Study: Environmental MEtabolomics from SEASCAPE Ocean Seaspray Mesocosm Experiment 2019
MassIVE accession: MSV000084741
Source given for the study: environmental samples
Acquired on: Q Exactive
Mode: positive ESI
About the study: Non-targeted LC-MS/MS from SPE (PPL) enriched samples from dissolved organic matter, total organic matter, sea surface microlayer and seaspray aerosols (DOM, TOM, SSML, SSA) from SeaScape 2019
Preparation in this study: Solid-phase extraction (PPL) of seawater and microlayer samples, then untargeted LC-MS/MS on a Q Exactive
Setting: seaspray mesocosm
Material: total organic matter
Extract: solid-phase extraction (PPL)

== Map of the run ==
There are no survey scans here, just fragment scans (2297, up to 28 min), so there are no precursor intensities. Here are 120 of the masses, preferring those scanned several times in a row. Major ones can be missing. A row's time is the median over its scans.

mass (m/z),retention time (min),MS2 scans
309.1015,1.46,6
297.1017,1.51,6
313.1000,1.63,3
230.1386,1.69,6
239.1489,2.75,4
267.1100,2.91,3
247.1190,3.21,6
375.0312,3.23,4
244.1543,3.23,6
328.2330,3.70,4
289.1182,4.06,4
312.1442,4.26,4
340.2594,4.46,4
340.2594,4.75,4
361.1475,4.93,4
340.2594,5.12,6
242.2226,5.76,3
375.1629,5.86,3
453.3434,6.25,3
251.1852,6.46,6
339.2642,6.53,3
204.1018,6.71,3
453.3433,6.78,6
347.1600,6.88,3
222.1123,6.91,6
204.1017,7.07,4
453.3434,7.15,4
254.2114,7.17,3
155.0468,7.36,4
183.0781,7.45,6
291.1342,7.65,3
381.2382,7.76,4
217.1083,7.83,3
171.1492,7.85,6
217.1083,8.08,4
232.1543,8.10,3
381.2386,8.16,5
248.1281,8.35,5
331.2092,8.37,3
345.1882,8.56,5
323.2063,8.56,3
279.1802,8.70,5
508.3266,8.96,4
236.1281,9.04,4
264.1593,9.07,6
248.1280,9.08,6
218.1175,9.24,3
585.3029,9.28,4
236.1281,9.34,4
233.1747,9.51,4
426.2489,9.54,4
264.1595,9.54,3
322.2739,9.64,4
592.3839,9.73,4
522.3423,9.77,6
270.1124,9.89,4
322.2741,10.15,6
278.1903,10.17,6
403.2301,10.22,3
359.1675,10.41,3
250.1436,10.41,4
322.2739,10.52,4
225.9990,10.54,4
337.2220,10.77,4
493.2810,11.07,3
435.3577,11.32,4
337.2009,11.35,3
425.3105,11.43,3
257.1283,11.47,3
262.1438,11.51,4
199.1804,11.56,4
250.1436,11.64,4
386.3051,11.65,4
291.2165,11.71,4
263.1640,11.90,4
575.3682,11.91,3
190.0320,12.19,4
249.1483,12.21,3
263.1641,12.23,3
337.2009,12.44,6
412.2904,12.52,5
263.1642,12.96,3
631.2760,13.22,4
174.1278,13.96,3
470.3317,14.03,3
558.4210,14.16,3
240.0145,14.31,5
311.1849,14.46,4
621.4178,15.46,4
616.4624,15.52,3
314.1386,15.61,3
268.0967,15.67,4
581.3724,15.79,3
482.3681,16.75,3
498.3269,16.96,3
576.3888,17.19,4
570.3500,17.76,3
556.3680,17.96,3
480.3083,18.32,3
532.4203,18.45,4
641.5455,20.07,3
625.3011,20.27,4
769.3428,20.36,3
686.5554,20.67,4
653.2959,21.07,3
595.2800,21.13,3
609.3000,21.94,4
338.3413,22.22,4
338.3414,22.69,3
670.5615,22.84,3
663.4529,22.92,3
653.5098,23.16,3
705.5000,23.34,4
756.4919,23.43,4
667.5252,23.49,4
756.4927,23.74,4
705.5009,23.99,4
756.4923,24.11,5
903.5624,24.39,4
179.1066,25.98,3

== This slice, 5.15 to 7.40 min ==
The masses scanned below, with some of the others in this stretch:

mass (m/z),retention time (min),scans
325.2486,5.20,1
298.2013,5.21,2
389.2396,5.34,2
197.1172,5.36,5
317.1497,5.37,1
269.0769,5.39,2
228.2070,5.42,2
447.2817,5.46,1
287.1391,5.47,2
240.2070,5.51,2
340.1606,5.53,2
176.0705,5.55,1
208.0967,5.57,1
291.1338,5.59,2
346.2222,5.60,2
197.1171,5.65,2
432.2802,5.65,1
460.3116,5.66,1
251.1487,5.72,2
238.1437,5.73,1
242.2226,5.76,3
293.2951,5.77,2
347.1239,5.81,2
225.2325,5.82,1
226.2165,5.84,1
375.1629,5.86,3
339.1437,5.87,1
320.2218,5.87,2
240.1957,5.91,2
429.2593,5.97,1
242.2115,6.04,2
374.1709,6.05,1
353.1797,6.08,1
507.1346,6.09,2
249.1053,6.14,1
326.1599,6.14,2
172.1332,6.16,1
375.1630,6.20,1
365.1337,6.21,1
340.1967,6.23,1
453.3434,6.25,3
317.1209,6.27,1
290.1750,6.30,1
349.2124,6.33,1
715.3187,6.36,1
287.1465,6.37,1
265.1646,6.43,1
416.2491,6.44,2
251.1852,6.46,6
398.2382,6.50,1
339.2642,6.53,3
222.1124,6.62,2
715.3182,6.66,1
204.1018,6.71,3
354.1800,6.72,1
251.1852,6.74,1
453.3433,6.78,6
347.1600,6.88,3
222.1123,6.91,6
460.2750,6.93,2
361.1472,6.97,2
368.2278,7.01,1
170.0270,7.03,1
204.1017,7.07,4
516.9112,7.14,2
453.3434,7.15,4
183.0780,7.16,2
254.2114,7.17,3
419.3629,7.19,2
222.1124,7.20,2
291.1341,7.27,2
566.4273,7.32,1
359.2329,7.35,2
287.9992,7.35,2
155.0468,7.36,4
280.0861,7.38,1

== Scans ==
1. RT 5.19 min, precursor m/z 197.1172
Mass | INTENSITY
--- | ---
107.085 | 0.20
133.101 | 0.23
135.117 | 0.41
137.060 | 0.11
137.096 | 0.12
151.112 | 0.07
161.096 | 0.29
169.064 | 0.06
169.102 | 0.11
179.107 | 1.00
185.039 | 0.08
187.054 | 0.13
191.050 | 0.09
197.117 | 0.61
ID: C11H16O3, [M+H]+: Loliolide or an isomer (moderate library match). CC1(C)CC(O)CC2(C)OC(=O)C=C12.
Assigned peaks: 107.085 = C8H11+ loss of C3H6O3; 133.101 = C10H13+ loss of CH2O2 + H2O; 135.117 = C10H15+ loss of CH2O3; 137.060 = C8H9O2+ loss of C3H8O; 137.096 = C9H13O+ loss of C2H4O2; 151.112 = C10H15O+ loss of CH2O2; 161.096 = C11H13O+ loss of 2 H2O; 179.107 = C11H15O2+ loss of H2O; 197.117 = C11H17O3+ precursor

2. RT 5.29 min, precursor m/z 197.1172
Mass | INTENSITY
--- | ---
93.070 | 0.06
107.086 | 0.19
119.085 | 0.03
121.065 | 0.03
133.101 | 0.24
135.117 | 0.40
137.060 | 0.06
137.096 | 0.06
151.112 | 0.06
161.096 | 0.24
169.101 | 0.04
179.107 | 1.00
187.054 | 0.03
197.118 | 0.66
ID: Level 2: Loliolide | C11H16O3 | [M+H]+ | CC1(C)CC(O)CC2(C)OC(=O)C=C12.
Assigned peaks: 93.070 = C7H9+; 107.086 = C8H11+ loss of C3H6O3; 119.085 = C9H11+ loss of C2H6O3; 121.065 = C8H9O+ loss of C3H8O2; 133.101 = C10H13+ loss of CH2O2 + H2O; 135.117 = C10H15+ loss of CH2O3; 137.060 = C8H9O2+ loss of C3H8O; 137.096 = C9H13O+ loss of C2H4O2; 151.112 = C10H15O+ loss of CH2O2; 161.096 = C11H13O+ loss of 2 H2O; 179.107 = C11H15O2+ loss of H2O; 197.118 = C11H17O3+ precursor

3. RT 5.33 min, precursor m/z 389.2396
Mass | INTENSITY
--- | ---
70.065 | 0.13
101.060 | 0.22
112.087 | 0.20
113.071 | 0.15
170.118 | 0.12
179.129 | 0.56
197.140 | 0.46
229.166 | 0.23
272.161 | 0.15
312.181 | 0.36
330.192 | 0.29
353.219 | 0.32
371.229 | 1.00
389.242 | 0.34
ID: Likely formula C17H32N4O6 ([M+H]+, ion C17H33N4O6+). (p = 0.76).
Assigned peaks: 70.065 = C4H8N+; 101.060 = C5H9O2+; 112.087 = C5H10N3+; 113.071 = C5H9N2O+; 170.118 = C9H16NO2+; 179.129 = C9H15N4+; 197.140 = C9H17N4O+; 229.166 = C10H21N4O2+; 272.161 = C12H22N3O4+; 312.181 = C16H26NO5+ loss of CH7N3O; 330.192 = C16H28NO6+ loss of CH5N3; 353.219 = C17H29N4O4+ loss of 2 H2O; 371.229 = C17H31N4O5+ loss of H2O; 389.242 = C17H33N4O6+ precursor

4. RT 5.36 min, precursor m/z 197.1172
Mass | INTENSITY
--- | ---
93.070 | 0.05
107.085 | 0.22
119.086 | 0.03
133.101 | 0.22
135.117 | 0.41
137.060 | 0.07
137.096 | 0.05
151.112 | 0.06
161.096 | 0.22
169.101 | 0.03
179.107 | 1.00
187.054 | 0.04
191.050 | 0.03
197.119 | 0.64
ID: Neutral formula C11H16O3 ([M+H]+); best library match Loliolide, SMILES CC1(C)CC(O)CC2(C)OC(=O)C=C12.
Assigned peaks: 93.070 = C7H9+; 107.085 = C8H11+ loss of C3H6O3; 119.086 = C9H11+ loss of C2H6O3; 133.101 = C10H13+ loss of CH2O2 + H2O; 135.117 = C10H15+ loss of CH2O3; 137.060 = C8H9O2+ loss of C3H8O; 137.096 = C9H13O+ loss of C2H4O2; 151.112 = C10H15O+ loss of CH2O2; 161.096 = C11H13O+ loss of 2 H2O; 179.107 = C11H15O2+ loss of H2O; 197.119 = C11H17O3+ precursor

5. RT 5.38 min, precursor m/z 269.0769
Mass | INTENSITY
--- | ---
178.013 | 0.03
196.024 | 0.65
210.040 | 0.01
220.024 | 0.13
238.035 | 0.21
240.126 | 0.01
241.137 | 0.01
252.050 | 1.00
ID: Ion formula probably C11H13N2O6+. (p = 0.80).
Assigned peaks: 196.024 = C8H6NO5+ loss of C3H7NO; 220.024 = C10H6NO5+; 238.035 = C10H8NO6+ loss of CH5N; 252.050 = C11H10NO6+ loss of NH3

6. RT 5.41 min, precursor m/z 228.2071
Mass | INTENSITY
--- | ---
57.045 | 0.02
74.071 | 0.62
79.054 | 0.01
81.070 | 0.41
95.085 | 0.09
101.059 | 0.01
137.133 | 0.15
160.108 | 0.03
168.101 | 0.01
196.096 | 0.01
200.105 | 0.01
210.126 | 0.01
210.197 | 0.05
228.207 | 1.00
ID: Likely formula C12H25N3O ([M+H]+, ion C12H26N3O+). (p = 0.89).
Assigned peaks: 81.070 = C6H9+; 95.085 = C7H11+; 137.133 = C10H17+ loss of C2H9N3O; 210.197 = C12H24N3+ loss of H2O; 228.207 = C12H26N3O+ precursor

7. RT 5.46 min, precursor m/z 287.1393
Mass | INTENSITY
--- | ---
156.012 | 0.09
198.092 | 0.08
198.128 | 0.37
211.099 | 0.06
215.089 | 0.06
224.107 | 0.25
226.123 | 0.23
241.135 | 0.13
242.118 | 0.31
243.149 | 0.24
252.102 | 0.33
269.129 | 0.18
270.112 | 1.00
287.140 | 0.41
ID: Likely formula C16H18N2O3 ([M+H]+, ion C16H19N2O3+). (p = 0.90).
Assigned peaks: 198.092 = C13H12NO+ loss of C3H7NO2; 198.128 = C14H16N+ loss of C2H3NO3; 224.107 = C15H14NO+ loss of CH5NO2; 226.123 = C15H16NO+ loss of CH3NO2; 242.118 = C15H16NO2+ loss of CH3NO; 243.149 = C15H19N2O+ loss of CO2; 252.102 = C16H14NO2+ loss of H2O + NH3; 269.129 = C16H17N2O2+ loss of H2O; 270.112 = C16H16NO3+ loss of NH3; 287.140 = C16H19N2O3+ precursor

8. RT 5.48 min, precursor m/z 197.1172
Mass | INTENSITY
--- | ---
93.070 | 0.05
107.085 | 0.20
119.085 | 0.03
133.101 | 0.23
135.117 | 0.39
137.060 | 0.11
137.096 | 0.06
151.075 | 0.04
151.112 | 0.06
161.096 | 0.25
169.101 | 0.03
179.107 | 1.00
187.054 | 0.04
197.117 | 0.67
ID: Putatively Loliolide (C11H16O3, [M+H]+): C1(=O)C=C2C(C)(C)CC(O)CC2(C)O1 Regioisomers cannot be ruled out by MS2.
Assigned peaks: 93.070 = C7H9+; 107.085 = C8H11+ loss of C3H6O3; 119.085 = C9H11+ loss of C2H6O3; 133.101 = C10H13+ loss of CH2O2 + H2O; 135.117 = C10H15+ loss of CH2O3; 137.060 = C8H9O2+ loss of C3H8O; 137.096 = C9H13O+ loss of C2H4O2; 151.075 = C9H11O2+ loss of C2H6O; 151.112 = C10H15O+ loss of CH2O2; 161.096 = C11H13O+ loss of 2 H2O; 179.107 = C11H15O2+ loss of H2O; 197.117 = C11H17O3+ precursor

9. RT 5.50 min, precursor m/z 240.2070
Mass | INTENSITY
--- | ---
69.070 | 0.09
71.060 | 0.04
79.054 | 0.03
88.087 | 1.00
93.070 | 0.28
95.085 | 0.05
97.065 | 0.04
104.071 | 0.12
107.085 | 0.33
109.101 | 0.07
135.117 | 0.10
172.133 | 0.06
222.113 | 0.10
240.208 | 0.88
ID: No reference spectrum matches. Formula candidates: C13H26N3O+ 0.38. Fragments with one fitting formula: 135.117 C10H15+, 109.101 C8H13+, 107.085 C8H11+, 95.085 C7H11+, 93.070 C7H9+, 88.087 C3H10N3+, 69.070 C5H9+.

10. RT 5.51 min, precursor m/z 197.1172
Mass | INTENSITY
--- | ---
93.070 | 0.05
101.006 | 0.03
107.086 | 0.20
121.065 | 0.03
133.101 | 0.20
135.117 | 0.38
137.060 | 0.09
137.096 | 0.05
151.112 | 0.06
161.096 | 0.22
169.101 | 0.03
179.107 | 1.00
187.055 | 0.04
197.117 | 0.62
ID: Level 2: Loliolide | C11H16O3 | [M+H]+ | CC1(C)CC(O)CC2(C)OC(=O)C=C12.
Assigned peaks: 93.070 = C7H9+; 107.086 = C8H11+ loss of C3H6O3; 121.065 = C8H9O+ loss of C3H8O2; 133.101 = C10H13+ loss of CH2O2 + H2O; 135.117 = C10H15+ loss of CH2O3; 137.060 = C8H9O2+ loss of C3H8O; 137.096 = C9H13O+ loss of C2H4O2; 151.112 = C10H15O+ loss of CH2O2; 161.096 = C11H13O+ loss of 2 H2O; 179.107 = C11H15O2+ loss of H2O; 197.117 = C11H17O3+ precursor

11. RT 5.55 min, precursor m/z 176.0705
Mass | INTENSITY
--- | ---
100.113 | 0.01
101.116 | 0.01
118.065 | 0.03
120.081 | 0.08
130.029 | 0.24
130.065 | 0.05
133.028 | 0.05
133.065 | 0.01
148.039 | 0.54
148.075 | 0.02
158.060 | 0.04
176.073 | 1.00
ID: Composition C10H10NO2+; not identified further. (p = 1.00).
Assigned peaks: 118.065 = C8H8N+ loss of C2H2O2; 120.081 = C8H10N+ loss of C2O2; 130.065 = C9H8N+ loss of CH2O2; 133.028 = C8H5O2+ loss of C2H5N; 148.039 = C8H6NO2+ loss of C2H4; 158.060 = C10H8NO+ loss of H2O

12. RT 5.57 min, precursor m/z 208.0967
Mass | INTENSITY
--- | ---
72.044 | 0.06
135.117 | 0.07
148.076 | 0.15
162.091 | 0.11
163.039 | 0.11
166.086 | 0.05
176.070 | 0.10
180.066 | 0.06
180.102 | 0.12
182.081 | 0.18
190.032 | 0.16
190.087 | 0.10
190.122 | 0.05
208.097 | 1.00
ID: Composition C11H14NO3+; not identified further. (p = 0.99).
Assigned peaks: 72.044 = C3H6NO+; 148.076 = C9H10NO+ loss of C2H4O2; 162.091 = C10H12NO+ loss of CH2O2; 163.039 = C9H7O3+ loss of C2H7N; 166.086 = C9H12NO2+ loss of C2H2O; 176.070 = C10H10NO2+ loss of CH4O; 180.066 = C9H10NO3+ loss of C2H4; 180.102 = C10H14NO2+ loss of CO; 182.081 = C9H12NO3+ loss of C2H2; 190.087 = C11H12NO2+ loss of H2O; 208.097 = C11H14NO3+ precursor

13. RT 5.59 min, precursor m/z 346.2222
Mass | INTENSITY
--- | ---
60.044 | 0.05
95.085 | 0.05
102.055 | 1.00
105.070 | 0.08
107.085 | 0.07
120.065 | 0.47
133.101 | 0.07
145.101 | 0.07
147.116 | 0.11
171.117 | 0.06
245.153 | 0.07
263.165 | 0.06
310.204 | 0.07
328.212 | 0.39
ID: Likely formula C17H31NO6 ([M+H]+, ion C17H32NO6+). (p = 0.74).
Assigned peaks: 60.044 = C2H6NO+; 95.085 = C7H11+; 102.055 = C4H8NO2+; 105.070 = C8H9+; 107.085 = C8H11+; 120.065 = C4H10NO3+; 133.101 = C10H13+; 145.101 = C11H13+; 147.116 = C11H15+; 171.117 = C13H15+; 245.153 = C16H21O2+; 328.212 = C17H30NO5+ loss of H2O

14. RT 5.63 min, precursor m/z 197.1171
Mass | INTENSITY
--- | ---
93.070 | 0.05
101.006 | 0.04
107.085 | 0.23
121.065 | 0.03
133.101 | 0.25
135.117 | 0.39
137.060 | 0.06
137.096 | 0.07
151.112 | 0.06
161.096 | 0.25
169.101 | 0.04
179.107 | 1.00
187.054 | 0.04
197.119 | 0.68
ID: Putatively Loliolide (C11H16O3, [M+H]+): CC1(C)CC(O)CC2(C)OC(=O)C=C12.
Assigned peaks: 93.070 = C7H9+; 107.085 = C8H11+ loss of C3H6O3; 121.065 = C8H9O+ loss of C3H8O2; 133.101 = C10H13+ loss of CH2O2 + H2O; 135.117 = C10H15+ loss of CH2O3; 137.060 = C8H9O2+ loss of C3H8O; 137.096 = C9H13O+ loss of C2H4O2; 151.112 = C10H15O+ loss of CH2O2; 161.096 = C11H13O+ loss of 2 H2O; 179.107 = C11H15O2+ loss of H2O; 197.119 = C11H17O3+ precursor

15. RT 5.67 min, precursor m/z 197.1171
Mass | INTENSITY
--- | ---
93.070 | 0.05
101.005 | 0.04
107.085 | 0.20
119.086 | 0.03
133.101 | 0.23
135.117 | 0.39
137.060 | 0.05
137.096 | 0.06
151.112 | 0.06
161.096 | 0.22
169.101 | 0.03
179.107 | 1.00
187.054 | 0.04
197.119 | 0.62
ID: Loliolide, C11H16O3, [M+H]+, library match (level 2). SMILES CC1(C)CC(O)CC2(C)OC(=O)C=C12 Isomers are not excluded.
Assigned peaks: 93.070 = C7H9+; 107.085 = C8H11+ loss of C3H6O3; 119.086 = C9H11+ loss of C2H6O3; 133.101 = C10H13+ loss of CH2O2 + H2O; 135.117 = C10H15+ loss of CH2O3; 137.060 = C8H9O2+ loss of C3H8O; 137.096 = C9H13O+ loss of C2H4O2; 151.112 = C10H15O+ loss of CH2O2; 161.096 = C11H13O+ loss of 2 H2O; 179.107 = C11H15O2+ loss of H2O; 197.119 = C11H17O3+ precursor

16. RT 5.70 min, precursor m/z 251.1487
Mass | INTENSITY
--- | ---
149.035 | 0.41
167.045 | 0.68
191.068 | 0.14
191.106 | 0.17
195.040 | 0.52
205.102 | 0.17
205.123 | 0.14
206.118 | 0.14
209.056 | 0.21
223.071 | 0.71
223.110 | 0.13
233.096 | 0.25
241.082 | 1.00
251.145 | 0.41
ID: Composition C11H23O6+; not identified further. A better scan would help confirm this. Much of the strong signal is not assigned to this ion.

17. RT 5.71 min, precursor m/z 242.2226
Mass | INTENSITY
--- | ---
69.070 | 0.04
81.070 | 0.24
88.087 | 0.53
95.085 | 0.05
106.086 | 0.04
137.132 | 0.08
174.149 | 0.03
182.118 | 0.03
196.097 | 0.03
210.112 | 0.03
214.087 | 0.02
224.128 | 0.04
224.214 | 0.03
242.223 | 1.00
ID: Ion formula probably C13H28N3O+. (p = 0.78).
Assigned peaks: 69.070 = C5H9+; 81.070 = C6H9+; 88.087 = C3H10N3+; 95.085 = C7H11+; 137.132 = C10H17+; 242.223 = C13H28N3O+ precursor

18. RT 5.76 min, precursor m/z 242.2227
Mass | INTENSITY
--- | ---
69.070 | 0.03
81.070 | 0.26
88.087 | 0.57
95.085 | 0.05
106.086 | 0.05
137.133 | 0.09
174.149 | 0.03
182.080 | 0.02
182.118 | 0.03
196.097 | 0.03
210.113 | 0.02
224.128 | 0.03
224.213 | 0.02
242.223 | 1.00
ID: Ion formula probably C13H28N3O+. (p = 0.78).
Assigned peaks: 69.070 = C5H9+; 81.070 = C6H9+; 88.087 = C3H10N3+; 95.085 = C7H11+; 137.133 = C10H17+; 242.223 = C13H28N3O+ precursor

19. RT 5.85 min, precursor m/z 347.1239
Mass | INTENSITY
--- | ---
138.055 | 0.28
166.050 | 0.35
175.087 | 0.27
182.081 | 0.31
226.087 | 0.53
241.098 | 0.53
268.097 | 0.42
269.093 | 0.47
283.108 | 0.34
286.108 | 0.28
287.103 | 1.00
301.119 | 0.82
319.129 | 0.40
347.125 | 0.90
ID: Likely formula C17H18N2O6 ([M+H]+, ion C17H19N2O6+). (p = 0.81).
Assigned peaks: 138.055 = C7H8NO2+; 166.050 = C8H8NO3+; 175.087 = C10H11N2O+; 182.081 = C9H12NO3+; 226.087 = C14H12NO2+; 241.098 = C14H13N2O2+; 268.097 = C16H14NO3+ loss of CH5NO3; 269.093 = C15H13N2O3+ loss of C2H6O3; 283.108 = C16H15N2O3+ loss of CH2O2 + H2O; 286.108 = C16H16NO4+ loss of CH3NO2; 287.103 = C15H15N2O4+ loss of C2H4O2; 301.119 = C16H17N2O4+ loss of CH2O2; 319.129 = C16H19N2O5+ loss of CO; 347.125 = C17H19N2O6+ precursor

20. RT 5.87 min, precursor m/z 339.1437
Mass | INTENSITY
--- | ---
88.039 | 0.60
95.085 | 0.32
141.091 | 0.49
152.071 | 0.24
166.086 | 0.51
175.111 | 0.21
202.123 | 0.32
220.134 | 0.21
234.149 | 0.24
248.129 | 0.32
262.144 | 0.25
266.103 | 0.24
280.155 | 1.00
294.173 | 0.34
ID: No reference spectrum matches. No confident formula. Fragments with one fitting formula: 166.086 C9H12NO2+, 152.071 C8H10NO2+, 141.091 C8H13O2+, 95.085 C7H11+, 88.039 C3H6NO2+.

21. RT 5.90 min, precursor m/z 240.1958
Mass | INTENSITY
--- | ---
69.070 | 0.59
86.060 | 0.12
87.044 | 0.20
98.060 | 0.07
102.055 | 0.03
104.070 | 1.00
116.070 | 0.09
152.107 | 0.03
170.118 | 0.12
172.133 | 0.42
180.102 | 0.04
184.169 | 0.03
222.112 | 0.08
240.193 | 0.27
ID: Likely formula C14H25NO2 ([M+H]+, ion C14H26NO2+). (p = 0.85).
Assigned peaks: 69.070 = C5H9+; 86.060 = C4H8NO+; 87.044 = C4H7O2+; 98.060 = C5H8NO+; 104.070 = C4H10NO2+; 116.070 = C5H10NO2+; 170.118 = C9H16NO2+ loss of C5H10; 172.133 = C9H18NO2+ loss of C5H8; 240.193 = C14H26NO2+ precursor
Ranked candidates for C14H25NO2 [M+H]+: CC(C)=CCN(CC=C(C)C)CCCC(=O)O (in silico) (0.11); none of these (0.89)

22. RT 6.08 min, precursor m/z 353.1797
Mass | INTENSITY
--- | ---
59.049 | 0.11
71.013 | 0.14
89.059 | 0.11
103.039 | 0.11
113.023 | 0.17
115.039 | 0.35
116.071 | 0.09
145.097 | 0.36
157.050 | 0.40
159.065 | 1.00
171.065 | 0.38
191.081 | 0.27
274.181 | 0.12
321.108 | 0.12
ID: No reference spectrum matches. No confident formula. Fragments with one fitting formula: 171.065 C8H11O4+, 159.065 C7H11O4+, 157.050 C7H9O4+, 145.097 C6H13N2O2+, 116.071 C5H10NO2+, 115.039 C5H7O3+, 113.023 C5H5O3+, 103.039 C4H7O3+, 89.059 C4H9O2+, 71.013 C3H3O2+, 59.049 C3H7O+.

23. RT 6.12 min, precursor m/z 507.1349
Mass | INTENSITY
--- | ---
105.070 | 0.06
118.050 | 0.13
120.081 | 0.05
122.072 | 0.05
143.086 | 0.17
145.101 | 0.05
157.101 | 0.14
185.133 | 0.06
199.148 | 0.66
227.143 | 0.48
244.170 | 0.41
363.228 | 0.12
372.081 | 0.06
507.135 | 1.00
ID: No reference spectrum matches. No confident formula. Fragments with one fitting formula: 157.101 C12H13+, 145.101 C11H13+, 143.086 C11H11+, 120.081 C8H10N+, 118.050 C4H8NO3+, 105.070 C8H9+.

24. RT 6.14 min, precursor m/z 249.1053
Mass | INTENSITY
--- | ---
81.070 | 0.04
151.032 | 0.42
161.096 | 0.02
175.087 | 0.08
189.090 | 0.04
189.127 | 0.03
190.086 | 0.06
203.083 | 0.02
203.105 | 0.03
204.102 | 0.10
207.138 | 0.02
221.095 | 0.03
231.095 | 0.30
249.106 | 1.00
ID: Ion formula probably C13H17N2OS+. (p = 0.63).
Assigned peaks: 81.070 = C6H9+; 151.032 = C7H7N2S+ loss of C6H10O; 161.096 = C11H13O+ loss of C2H4N2S; 175.087 = C10H11N2O+ loss of C3H6S; 189.127 = C13H17O+ loss of N2S; 231.095 = C13H15N2S+ loss of H2O; 249.106 = C13H17N2OS+ precursor
Ranked candidates for C13H16N2OS [M+H]+: OC1CCCC(Nc2nc3ccccc3s2)C1 (in silico) (0.11); none of these (0.89)

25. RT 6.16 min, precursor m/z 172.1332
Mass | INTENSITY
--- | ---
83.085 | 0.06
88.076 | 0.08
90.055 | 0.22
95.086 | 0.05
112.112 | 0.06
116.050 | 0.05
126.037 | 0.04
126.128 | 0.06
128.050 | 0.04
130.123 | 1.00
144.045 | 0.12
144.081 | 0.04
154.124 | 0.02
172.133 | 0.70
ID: Likely formula C9H17NO2 ([M+H]+, ion C9H18NO2+). (p = 0.87).
Assigned peaks: 83.085 = C6H11+ loss of C3H7NO2; 88.076 = C4H10NO+ loss of C5H8O; 90.055 = C3H8NO2+ loss of C6H10; 95.086 = C7H11+ loss of C2H7NO2; 112.112 = C7H14N+ loss of C2H4O2; 126.128 = C8H16N+ loss of CH2O2; 130.123 = C7H16NO+ loss of C2H2O; 172.133 = C9H18NO2+ precursor

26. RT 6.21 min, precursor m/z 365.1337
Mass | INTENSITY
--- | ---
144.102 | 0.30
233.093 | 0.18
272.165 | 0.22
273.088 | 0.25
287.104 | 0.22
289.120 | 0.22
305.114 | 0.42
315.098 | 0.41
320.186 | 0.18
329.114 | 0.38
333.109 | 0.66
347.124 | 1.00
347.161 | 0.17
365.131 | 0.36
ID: Likely formula C17H20N2O7 ([M+H]+, ion C17H21N2O7+).

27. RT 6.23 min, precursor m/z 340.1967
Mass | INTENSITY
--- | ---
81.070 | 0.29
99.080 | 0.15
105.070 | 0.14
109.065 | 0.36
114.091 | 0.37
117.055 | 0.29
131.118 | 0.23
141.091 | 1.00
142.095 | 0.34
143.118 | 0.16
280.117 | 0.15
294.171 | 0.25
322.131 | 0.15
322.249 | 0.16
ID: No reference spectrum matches. Formula candidates: C14H30NO8+ 0.20. Fragments with one fitting formula: 143.118 C7H15N2O+, 131.118 C6H15N2O+, 117.055 C5H9O3+, 114.091 C6H12NO+, 109.065 C7H9O+, 105.070 C8H9+, 99.080 C6H11O+, 81.070 C6H9+.

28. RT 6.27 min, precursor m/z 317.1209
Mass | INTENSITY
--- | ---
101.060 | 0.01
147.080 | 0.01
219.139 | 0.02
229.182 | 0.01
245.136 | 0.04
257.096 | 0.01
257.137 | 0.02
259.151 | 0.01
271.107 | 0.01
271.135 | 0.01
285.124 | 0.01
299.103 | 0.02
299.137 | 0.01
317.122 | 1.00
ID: Ion formula probably C12H22NaO8+.

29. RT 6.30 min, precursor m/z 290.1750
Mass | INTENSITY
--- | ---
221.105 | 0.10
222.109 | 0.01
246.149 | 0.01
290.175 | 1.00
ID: Ion formula probably C17H24NO3+. (p = 0.83).
Assigned peaks: 221.105 = C12H15NO3+•; 246.149 = C15H20NO2+ loss of C2H4O; 290.175 = C17H24NO3+ precursor

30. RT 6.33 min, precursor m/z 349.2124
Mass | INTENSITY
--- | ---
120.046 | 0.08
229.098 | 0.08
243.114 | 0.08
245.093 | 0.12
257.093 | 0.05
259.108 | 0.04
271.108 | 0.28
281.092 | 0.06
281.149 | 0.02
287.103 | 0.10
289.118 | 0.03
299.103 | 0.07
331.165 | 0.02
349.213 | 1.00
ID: Reads as metal adduct ion. (p = 0.53)

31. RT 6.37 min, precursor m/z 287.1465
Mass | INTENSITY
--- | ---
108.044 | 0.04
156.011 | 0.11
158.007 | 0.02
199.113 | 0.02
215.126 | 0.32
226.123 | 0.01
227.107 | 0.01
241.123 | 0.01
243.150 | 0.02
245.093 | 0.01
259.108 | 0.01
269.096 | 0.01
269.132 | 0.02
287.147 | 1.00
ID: Likely formula C12H24O6 ([M+Na]+, ion C12H24NaO6+). (p = 0.87). Likely class: Carboxylic acids and derivatives.
Assigned peaks: 215.126 = C9H20NaO4+ loss of C3H4O2; 287.147 = C12H24NaO6+ precursor
Ranked candidates for C12H24O6 [M+Na]+: 3-[2-[2-(2-propoxyethoxy)ethoxy]ethoxy]propanoic acid, CCCOCCOCCOCCOCCC(=O)O (0.49); CC(C)OCCOCCOCCOCCC(=O)O (0.03); CC(O)COC(C)COC(C)COC(C)C(=O)O (in silico) (0.03); none of these (0.45)

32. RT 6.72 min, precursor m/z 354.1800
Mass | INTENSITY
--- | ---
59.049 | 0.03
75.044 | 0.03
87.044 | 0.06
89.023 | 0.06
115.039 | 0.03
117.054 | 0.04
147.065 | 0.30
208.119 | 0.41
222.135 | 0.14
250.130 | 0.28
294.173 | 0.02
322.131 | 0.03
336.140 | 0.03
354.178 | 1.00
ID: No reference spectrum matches. No confident formula. Fragments with one fitting formula: 147.065 C6H11O4+, 117.054 C5H9O3+, 115.039 C5H7O3+, 89.023 C3H5O3+, 87.044 C4H7O2+, 75.044 C3H7O2+, 59.049 C3H7O+.

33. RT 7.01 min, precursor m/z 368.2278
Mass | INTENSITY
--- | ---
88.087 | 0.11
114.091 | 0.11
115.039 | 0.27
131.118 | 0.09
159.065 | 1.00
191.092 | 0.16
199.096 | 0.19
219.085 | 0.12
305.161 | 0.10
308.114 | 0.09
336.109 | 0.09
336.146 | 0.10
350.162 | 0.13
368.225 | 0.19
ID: Ion formula probably C16H34NO8+. (p = 0.51).
Assigned peaks: 114.091 = C6H12NO+; 115.039 = C5H7O3+; 159.065 = C7H11O4+; 191.092 = C8H15O5+; 199.096 = C10H15O4+; 368.225 = C16H34NO8+ precursor

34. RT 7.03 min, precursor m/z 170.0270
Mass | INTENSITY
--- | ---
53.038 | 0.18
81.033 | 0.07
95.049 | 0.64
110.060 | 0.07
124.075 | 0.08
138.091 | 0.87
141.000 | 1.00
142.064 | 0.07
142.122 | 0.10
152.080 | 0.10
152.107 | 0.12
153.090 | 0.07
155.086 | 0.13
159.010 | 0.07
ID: Ion formula probably C7H8NO2S+. (p = 0.88).
Assigned peaks: 53.038 = C4H5+; 81.033 = C5H5O+ loss of C2H3NOS; 95.049 = C6H7O+ loss of CHNOS; 110.060 = C6H8NO+ loss of COS; 141.000 = C6H5O2S+ loss of CH3N

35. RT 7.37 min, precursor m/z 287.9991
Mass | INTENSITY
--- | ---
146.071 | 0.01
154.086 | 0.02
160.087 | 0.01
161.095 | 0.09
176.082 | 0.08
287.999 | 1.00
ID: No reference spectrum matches. No confident formula.

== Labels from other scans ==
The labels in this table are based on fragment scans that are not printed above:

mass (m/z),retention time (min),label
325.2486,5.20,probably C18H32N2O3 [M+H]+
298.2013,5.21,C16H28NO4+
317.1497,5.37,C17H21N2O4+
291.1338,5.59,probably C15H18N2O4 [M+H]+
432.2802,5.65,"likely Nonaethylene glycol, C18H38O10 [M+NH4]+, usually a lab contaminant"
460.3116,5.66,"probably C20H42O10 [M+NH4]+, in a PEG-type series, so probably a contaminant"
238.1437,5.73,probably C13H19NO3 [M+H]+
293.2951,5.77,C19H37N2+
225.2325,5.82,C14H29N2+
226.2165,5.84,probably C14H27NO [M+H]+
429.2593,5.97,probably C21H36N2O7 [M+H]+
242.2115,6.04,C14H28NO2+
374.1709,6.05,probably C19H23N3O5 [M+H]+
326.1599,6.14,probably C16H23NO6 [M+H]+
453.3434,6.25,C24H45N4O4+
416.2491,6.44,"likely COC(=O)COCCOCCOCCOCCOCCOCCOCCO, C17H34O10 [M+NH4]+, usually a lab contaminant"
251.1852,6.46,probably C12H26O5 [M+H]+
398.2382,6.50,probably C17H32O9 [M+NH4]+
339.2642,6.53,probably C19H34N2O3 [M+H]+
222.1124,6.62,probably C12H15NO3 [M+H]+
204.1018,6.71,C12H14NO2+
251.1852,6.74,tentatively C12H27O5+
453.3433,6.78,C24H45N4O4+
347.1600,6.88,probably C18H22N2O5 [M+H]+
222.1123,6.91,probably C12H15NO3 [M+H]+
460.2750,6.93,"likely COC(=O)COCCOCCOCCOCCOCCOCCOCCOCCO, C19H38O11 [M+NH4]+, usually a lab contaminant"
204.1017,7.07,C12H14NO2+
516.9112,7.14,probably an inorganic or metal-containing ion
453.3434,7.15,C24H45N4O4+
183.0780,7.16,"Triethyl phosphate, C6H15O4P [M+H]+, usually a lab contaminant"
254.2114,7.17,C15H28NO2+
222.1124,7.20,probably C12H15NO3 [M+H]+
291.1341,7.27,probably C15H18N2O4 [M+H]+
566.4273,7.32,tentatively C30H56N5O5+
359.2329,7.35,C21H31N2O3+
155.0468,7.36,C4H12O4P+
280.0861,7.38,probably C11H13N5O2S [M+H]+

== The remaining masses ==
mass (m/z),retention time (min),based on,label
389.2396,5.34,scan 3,probably C17H32N4O6 [M+H]+
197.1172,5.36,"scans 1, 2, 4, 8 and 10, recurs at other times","putatively Loliolide, C11H16O3 [M+H]+ (perhaps background, or a peak's tail)"
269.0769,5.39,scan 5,tentatively C11H13N2O6+
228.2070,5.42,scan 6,probably C12H25N3O [M+H]+
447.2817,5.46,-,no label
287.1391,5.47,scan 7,probably C16H18N2O3 [M+H]+
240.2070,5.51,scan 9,no label
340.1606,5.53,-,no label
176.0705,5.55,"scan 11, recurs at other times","C10H10NO2+ (perhaps background, or a peak's tail)"
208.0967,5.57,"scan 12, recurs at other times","C11H14NO3+ (perhaps background, or a peak's tail)"
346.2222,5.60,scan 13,probably C17H31NO6 [M+H]+
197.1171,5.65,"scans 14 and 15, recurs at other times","putatively Loliolide, C11H16O3 [M+H]+ (perhaps background, or a peak's tail)"
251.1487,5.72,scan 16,probably C11H23O6+ (the spectrum may be mixed)
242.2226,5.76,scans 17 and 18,tentatively C13H28N3O+
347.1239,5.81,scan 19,probably C17H18N2O6 [M+H]+
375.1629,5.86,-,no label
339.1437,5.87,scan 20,no label
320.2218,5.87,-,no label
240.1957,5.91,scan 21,probably C14H25NO2 [M+H]+
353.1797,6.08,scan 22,no label
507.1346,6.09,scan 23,no label
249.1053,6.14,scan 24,tentatively C13H17N2OS+
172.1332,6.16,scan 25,probably C9H17NO2 [M+H]+
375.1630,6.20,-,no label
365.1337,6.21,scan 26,probably C17H20N2O7 [M+H]+
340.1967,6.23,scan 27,no label
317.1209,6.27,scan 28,tentatively C12H22NaO8+
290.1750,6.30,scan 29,tentatively C17H24NO3+
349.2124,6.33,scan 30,probably a metal adduct ion
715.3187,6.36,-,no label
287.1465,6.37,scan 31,probably C12H24O6 [M+Na]+
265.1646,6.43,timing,probably [M+H]+ of the molecule that gives 287.1465 (C12H24O6)
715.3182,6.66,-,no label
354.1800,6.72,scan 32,no label
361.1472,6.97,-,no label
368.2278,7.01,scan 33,tentatively C16H34NO8+
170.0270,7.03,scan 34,tentatively C7H8NO2S+
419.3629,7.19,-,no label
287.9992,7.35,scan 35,no label

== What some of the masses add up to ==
- At 6.37 min, 2 masses probably come from one molecule, C12H24O6: 287.1465 [M+Na]+ and 265.1646 [M+H]+.